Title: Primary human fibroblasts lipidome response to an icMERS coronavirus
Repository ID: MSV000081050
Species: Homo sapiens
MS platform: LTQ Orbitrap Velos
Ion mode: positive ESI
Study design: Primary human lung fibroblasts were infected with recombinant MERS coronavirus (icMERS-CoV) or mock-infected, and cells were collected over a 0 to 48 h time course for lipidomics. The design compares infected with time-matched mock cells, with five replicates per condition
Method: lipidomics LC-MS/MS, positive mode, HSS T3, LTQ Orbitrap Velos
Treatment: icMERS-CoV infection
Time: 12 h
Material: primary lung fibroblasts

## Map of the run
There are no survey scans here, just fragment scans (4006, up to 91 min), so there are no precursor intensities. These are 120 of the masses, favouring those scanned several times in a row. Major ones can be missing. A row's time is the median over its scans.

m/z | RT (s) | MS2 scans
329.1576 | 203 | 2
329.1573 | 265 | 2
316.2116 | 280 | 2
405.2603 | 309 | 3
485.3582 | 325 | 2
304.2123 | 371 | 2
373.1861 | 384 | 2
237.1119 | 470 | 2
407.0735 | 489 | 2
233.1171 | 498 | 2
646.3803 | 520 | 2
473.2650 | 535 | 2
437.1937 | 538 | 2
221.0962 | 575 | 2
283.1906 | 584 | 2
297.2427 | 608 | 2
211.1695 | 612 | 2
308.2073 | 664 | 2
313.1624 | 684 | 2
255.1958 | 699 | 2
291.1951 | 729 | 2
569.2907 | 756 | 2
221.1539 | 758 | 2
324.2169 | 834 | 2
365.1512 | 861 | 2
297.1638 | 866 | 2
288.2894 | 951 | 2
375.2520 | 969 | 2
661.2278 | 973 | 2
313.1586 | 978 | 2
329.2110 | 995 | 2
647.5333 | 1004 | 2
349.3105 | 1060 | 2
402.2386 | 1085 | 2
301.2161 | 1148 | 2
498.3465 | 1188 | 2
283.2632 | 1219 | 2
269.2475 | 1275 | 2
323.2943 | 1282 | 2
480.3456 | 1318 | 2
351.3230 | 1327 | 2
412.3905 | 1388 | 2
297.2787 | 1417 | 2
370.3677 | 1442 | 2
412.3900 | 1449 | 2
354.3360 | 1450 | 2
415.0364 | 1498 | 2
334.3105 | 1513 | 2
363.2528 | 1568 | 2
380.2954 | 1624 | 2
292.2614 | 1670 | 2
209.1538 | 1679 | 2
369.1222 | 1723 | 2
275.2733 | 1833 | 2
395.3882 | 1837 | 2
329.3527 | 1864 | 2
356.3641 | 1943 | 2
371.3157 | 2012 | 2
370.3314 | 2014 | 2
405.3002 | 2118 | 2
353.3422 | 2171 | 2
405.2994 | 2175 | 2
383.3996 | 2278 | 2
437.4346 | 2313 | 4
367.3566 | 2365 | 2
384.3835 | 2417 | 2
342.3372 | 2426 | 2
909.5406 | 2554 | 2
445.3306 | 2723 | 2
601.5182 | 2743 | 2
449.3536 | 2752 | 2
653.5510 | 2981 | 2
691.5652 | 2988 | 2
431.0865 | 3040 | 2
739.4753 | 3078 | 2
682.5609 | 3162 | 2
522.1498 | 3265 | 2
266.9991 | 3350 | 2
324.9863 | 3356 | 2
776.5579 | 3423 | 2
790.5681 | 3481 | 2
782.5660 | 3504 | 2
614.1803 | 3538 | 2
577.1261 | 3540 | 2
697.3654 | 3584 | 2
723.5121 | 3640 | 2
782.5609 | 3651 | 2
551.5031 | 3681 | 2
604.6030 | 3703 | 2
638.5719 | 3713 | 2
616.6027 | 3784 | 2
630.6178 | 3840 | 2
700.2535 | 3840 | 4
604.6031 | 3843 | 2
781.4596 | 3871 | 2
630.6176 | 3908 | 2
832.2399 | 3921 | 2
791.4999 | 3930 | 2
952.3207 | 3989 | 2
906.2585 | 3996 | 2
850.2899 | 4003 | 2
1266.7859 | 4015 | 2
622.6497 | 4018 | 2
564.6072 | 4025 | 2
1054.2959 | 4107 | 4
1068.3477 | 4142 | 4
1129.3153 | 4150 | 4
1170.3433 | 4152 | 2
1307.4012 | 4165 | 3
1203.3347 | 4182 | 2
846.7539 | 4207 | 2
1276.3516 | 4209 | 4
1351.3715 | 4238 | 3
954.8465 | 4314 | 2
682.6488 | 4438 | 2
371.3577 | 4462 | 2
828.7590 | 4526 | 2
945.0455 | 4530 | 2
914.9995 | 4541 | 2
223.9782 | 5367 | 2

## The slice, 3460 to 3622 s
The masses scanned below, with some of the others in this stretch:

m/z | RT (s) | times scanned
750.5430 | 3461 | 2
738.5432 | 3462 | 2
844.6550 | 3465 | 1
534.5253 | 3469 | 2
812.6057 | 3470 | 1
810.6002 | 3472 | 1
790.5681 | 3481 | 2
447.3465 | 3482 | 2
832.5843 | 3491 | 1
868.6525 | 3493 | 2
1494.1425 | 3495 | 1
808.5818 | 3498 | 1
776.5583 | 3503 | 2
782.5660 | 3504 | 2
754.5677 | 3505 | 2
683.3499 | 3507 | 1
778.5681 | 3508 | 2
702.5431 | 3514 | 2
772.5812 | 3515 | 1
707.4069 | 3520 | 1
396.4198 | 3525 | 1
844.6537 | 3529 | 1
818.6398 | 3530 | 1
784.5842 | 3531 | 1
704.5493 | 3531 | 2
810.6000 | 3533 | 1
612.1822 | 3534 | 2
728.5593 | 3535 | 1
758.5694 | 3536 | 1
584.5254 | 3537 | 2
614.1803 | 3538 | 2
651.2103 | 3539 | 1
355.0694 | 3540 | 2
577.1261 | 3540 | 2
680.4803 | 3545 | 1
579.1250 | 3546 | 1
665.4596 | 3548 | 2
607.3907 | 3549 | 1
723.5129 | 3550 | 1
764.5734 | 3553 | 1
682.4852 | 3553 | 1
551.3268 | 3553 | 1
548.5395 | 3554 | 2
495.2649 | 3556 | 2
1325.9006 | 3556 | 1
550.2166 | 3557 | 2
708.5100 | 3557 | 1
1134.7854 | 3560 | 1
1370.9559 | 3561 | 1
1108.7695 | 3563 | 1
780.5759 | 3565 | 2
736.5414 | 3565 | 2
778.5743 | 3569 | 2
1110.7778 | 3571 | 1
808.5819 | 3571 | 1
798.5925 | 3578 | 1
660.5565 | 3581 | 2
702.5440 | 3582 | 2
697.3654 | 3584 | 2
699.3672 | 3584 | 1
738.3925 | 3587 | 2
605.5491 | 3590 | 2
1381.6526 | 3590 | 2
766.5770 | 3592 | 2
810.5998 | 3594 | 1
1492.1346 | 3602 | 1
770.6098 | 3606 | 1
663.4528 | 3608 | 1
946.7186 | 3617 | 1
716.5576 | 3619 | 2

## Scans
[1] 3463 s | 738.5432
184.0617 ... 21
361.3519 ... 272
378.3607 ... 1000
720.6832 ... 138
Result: Composition C42H77NO7P+; not identified further. This scan alone may not settle the call. Some main peaks are unassigned, so the spectrum may be mixed.

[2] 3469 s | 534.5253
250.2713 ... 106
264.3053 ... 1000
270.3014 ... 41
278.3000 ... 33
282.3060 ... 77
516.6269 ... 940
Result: Composition C35H68NO2+; not identified further. This scan alone may not settle the call. Some main peaks are unassigned, so the spectrum may be mixed.

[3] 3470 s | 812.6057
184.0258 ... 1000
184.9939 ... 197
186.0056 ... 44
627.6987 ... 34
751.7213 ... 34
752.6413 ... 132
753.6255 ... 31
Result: Ion formula probably C46H85NO8P+. What was isolated is the M+2 isotope of that ion.

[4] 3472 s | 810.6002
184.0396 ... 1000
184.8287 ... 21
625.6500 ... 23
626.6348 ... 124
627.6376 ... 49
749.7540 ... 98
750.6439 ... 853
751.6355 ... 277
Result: Likely formula C46H84NO8P ([M+H]+, ion C46H85NO8P+).

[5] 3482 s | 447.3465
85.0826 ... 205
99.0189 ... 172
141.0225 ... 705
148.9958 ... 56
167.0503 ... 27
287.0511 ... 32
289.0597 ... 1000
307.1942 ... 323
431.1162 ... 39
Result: Ion formula probably C28H47O4+. Some main peaks are unassigned, so the spectrum may be mixed.

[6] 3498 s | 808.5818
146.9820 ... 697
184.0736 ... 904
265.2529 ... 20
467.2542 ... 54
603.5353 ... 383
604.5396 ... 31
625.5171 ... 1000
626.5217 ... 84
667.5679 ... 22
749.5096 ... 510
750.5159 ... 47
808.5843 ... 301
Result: Ion formula probably C44H84NNaO8P+. Estimated probability 0.75. Class: Glycerophospholipids. This scan alone may not settle the call.
Peak formulas, by exact mass: 146.9820 C2H5NaO4P+; 467.2542 C23H41NaO6P+; 603.5353 C39H71O4+; 749.5096 C41H75NaO8P+ (loss of C3H9N); 808.5843 C44H84NNaO8P+ precursor

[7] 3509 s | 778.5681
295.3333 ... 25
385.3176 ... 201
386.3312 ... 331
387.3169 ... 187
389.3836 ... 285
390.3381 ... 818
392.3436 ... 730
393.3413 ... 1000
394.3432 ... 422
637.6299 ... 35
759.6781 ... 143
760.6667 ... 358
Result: Ion formula probably C45H79NO7P+. What was isolated is the M+2 isotope of that ion. Estimated probability 0.70.

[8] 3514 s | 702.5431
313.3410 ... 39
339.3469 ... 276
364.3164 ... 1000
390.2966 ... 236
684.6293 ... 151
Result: Composition C39H77NO7P+; not identified further. This scan alone may not settle the call. Some main peaks are unassigned, so the spectrum may be mixed.

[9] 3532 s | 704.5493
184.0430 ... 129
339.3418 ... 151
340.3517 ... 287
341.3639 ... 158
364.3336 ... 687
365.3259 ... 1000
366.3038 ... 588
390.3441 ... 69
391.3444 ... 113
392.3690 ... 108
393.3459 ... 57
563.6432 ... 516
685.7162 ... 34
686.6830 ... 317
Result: Ion formula probably C39H77NO7P+. What was isolated is the M+2 isotope of that ion.

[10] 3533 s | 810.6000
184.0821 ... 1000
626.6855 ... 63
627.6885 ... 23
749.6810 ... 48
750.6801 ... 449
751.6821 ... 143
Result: Ion formula probably C46H85NO8P+. This scan alone may not settle the call.

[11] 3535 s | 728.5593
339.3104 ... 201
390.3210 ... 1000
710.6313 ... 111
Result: Composition C41H79NO7P+; not identified further. This scan alone may not settle the call.

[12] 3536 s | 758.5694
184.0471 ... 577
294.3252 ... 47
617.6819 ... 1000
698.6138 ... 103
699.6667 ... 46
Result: Composition C42H81NO8P+; not identified further. This scan alone may not settle the call. Some main peaks are unassigned, so the spectrum may be mixed.

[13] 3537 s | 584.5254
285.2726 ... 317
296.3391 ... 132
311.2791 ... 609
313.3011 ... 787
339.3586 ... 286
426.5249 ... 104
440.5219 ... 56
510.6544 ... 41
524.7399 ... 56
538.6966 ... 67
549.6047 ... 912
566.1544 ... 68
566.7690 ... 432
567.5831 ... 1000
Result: Ion formula probably C35H70NO5+. Some main peaks are unassigned, so the spectrum may be mixed.

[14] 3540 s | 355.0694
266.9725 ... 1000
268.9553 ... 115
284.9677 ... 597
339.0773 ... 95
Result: Likely inorganic or metal-containing ion. Estimated probability 0.65.

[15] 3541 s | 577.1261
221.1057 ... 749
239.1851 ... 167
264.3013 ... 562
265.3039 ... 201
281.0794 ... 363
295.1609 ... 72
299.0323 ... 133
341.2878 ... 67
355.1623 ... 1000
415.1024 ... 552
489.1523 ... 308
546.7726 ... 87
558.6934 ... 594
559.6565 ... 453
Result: Likely siloxane background ion. This scan alone may not settle the call. Estimated probability 0.93.

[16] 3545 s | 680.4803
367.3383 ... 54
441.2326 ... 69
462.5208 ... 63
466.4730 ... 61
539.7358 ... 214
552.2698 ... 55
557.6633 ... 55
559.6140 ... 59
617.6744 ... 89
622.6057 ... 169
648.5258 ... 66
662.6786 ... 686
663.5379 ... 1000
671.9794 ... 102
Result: Ion formula probably C42H67NO4P+. This ion alone may not settle the call. Some main peaks are unassigned, so the spectrum may be mixed.

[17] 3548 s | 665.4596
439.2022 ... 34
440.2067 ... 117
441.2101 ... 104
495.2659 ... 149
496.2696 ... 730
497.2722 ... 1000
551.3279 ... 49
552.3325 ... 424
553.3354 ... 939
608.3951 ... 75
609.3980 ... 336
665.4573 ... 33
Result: Ion formula probably C42H64O4P+. What was isolated is the M+2 isotope of that ion.

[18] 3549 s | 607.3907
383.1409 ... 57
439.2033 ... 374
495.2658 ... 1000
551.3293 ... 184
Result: Likely formula C38H55O4P ([M+H]+, ion C38H56O4P+). Estimated probability 0.88. Class: Organic phosphoric acids and derivatives.
Peak formulas, by exact mass: 383.1409 C22H24O4P+; 439.2033 C26H32O4P+; 495.2658 C30H40O4P+; 551.3293 C34H48O4P+ (loss of C4H8)
Ranked candidates for C38H55O4P [M+H]+: 0.16 CC(C)(C)c1ccc(OP(=O)(Oc2ccc(C(C)(C)C)cc2C(C)(C)C)Oc2ccc(C(C)(C)C)cc2C(C)(C)C)cc1 (in silico); 0.04 (2-tert-butylphenyl) bis(2,4-ditert-butylphenyl) phosphate, CC(C)(C)c1ccc(OP(=O)(Oc2ccccc2C(C)(C)C)Oc2ccc(C(C)(C)C)cc2C(C)(C)C)c(C(C)(C)C)c1; 0.80 other

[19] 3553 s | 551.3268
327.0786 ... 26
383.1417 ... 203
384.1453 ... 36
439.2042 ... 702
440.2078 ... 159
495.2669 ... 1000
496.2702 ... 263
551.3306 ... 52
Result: Likely formula C34H47O4P ([M+H]+, ion C34H48O4P+). Estimated probability 0.74.
Peak formulas, by exact mass: 383.1417 C22H24O4P+; 439.2042 C26H32O4P+; 495.2669 C30H40O4P+ (loss of C4H8); 551.3306 C34H48O4P+ precursor
Ranked candidates for C34H47O4P [M+H]+: 0.14 bis(2,4-ditert-butylphenyl) phenyl phosphate, CC(C)(C)c1ccc(OP(=O)(Oc2ccccc2)Oc2ccc(C(C)(C)C)cc2C(C)(C)C)c(C(C)(C)C)c1; 0.03 CC(C)(C)c1ccc(OP(=O)(Oc2ccc(C(C)(C)C)cc2)Oc2ccc(C(C)(C)C)cc2C(C)(C)C)cc1 (in silico); 0.83 other

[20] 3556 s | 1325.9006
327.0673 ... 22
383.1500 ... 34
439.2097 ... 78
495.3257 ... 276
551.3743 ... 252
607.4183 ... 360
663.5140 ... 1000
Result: Composition C84H127O8P2+; not identified further. This ion alone may not settle the call. Some main peaks are unassigned, so the spectrum may be mixed.

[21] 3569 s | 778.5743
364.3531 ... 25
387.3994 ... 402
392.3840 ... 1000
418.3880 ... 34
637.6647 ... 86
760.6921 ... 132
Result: Composition C45H81NO7P+; not identified further. This scan alone may not settle the call. Some main peaks are unassigned, so the spectrum may be mixed.

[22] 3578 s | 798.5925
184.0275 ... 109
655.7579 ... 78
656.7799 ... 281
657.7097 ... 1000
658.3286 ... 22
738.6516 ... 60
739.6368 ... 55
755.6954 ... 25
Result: Ion formula probably C45H83NO8P+. What was isolated is the M+2 isotope of that ion.

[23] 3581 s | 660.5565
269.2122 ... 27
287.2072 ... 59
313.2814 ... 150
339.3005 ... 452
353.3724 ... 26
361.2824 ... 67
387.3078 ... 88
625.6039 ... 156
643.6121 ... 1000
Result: Composition C41H74NO5+; not identified further. This scan alone may not settle the call. Some main peaks are unassigned, so the spectrum may be mixed.

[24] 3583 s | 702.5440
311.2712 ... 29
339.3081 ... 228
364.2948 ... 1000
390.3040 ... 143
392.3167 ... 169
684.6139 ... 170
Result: Ion formula probably C39H77NO7P+. This scan alone may not settle the call.

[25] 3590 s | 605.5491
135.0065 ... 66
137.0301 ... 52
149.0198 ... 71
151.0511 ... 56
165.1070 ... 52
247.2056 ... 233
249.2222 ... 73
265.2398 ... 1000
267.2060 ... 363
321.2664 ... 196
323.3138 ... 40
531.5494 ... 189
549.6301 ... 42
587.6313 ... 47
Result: Composition C39H73O4+; not identified further. This scan alone may not settle the call.

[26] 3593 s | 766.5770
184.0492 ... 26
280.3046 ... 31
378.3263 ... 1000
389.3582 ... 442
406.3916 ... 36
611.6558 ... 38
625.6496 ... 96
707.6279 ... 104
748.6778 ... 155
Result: Composition C44H81NO7P+; not identified further. Estimated probability 0.97. Class: Glycerophospholipids. This scan alone may not settle the call.

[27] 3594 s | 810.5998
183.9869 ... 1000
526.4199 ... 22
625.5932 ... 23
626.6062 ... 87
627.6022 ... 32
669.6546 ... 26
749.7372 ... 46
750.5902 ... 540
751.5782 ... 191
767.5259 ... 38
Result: Ion formula probably C46H85NO8P+.

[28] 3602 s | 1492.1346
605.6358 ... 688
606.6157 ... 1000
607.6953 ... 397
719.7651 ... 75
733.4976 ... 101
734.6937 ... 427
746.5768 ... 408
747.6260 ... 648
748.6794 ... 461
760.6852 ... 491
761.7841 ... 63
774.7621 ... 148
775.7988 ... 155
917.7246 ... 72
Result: Ion formula probably C82H161N2O16P2+. This ion alone may not settle the call. Some main peaks are unassigned, so the spectrum may be mixed.

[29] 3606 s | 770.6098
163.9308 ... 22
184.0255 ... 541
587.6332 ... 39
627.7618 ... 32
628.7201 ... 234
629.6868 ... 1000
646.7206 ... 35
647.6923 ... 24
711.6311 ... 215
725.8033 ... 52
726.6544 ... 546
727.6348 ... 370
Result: Ion formula probably C44H85NO7P+. This scan alone may not settle the call. Some main peaks are unassigned, so the spectrum may be mixed.

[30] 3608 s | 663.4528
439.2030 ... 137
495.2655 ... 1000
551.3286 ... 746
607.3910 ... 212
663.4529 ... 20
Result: [M+H]+ of C42H63O4P, probably Tris(2,4-di-tert-butylphenyl)phosphate, CC(C)(C)c1ccc(OP(=O)(Oc2ccc(C(C)(C)C)cc2C(C)(C)C)Oc2ccc(C(C)(C)C)cc2C(C)(C)C)c(C(C)(C)C)c1. Estimated probability 0.80. Class: Organic phosphoric acids and derivatives.
Peak formulas, by exact mass: 439.2030 C26H32O4P+; 495.2655 C30H40O4P+; 551.3286 C34H48O4P+; 607.3910 C38H56O4P+ (loss of C4H8); 663.4529 C42H64O4P+ precursor
Ranked candidates for C42H63O4P [M+H]+: 0.80 Tris(2,4-di-tert-butylphenyl)phosphate, CC(C)(C)c1ccc(OP(=O)(Oc2ccc(C(C)(C)C)cc2C(C)(C)C)Oc2ccc(C(C)(C)C)cc2C(C)(C)C)c(C(C)(C)C)c1; 0.04 tris(3,5-ditert-butylphenyl) phosphate, CC(C)(C)c1cc(OP(=O)(Oc2cc(C(C)(C)C)cc(C(C)(C)C)c2)Oc2cc(C(C)(C)C)cc(C(C)(C)C)c2)cc(C(C)(C)C)c1; 0.16 other

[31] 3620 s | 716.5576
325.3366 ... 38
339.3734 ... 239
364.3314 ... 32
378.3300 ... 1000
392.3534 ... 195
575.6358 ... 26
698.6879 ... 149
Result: Composition C40H79NO7P+; not identified further. This scan alone may not settle the call.

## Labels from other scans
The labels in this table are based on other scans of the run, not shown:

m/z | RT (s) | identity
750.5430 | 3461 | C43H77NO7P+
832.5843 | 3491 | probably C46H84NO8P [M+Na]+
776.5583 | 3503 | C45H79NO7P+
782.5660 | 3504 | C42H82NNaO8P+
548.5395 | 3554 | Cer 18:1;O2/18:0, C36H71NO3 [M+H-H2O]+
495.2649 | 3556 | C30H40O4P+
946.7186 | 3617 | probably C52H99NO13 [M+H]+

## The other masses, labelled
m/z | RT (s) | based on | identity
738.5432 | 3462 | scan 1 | probably C42H77NO7P+ (the spectrum may be mixed)
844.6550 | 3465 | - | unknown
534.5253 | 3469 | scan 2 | probably C35H68NO2+ (the spectrum may be mixed)
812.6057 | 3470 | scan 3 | perhaps an isotope peak of C46H85NO8P+
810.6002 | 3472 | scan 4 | probably C46H84NO8P [M+H]+
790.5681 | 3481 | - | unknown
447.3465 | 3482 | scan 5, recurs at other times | tentatively C28H47O4+ (the spectrum may be mixed) (perhaps background, or a peak's tail)
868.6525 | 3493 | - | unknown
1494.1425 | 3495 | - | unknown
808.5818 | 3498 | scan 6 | tentatively C44H84NNaO8P+
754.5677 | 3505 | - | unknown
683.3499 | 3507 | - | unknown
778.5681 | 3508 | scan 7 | perhaps an isotope peak of C45H79NO7P+
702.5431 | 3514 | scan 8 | probably C39H77NO7P+ (the spectrum may be mixed)
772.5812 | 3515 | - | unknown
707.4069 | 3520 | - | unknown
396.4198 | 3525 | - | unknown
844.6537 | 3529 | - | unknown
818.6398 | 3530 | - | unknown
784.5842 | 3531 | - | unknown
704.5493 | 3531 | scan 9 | perhaps an isotope peak of C39H77NO7P+
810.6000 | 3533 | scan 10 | tentatively C46H85NO8P+
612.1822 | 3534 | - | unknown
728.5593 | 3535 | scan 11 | probably C41H79NO7P+
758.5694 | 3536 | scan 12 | probably C42H81NO8P+ (the spectrum may be mixed)
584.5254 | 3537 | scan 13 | tentatively C35H70NO5+ (the spectrum may be mixed)
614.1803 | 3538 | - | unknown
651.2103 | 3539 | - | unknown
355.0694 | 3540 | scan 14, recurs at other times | probably an inorganic or metal-containing ion (perhaps background, or a peak's tail)
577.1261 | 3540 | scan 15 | probably a siloxane background ion
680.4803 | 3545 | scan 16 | tentatively C42H67NO4P+ (the spectrum may be mixed)
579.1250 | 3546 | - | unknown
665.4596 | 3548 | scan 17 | perhaps an isotope peak of C42H64O4P+
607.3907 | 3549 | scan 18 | probably C38H55O4P [M+H]+
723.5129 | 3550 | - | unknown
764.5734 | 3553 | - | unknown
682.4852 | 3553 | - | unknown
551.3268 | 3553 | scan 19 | probably C34H47O4P [M+H]+
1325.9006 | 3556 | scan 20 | probably C84H127O8P2+ (the spectrum may be mixed)
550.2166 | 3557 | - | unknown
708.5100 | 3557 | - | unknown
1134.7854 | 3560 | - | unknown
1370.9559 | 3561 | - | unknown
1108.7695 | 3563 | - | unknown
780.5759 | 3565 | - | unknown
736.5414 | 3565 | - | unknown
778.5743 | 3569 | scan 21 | probably C45H81NO7P+ (the spectrum may be mixed)
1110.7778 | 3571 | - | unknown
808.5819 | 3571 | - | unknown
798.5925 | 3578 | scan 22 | perhaps an isotope peak of C45H83NO8P+
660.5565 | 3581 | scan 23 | probably C41H74NO5+ (the spectrum may be mixed)
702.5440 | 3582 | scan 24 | tentatively C39H77NO7P+
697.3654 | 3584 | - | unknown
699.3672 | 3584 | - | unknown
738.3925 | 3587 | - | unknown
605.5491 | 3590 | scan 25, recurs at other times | probably C39H73O4+ (perhaps background, or a peak's tail)
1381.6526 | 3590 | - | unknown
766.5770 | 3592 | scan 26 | probably C44H81NO7P+
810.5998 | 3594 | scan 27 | tentatively C46H85NO8P+
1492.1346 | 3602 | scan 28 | tentatively C82H161N2O16P2+ (the spectrum may be mixed)
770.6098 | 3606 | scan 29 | tentatively C44H85NO7P+ (the spectrum may be mixed)
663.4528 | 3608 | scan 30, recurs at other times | likely Tris(2,4-di-tert-butylphenyl)phosphate, C42H63O4P [M+H]+, usually a lab contaminant (perhaps background, or a peak's tail)
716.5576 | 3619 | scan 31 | probably C40H79NO7P+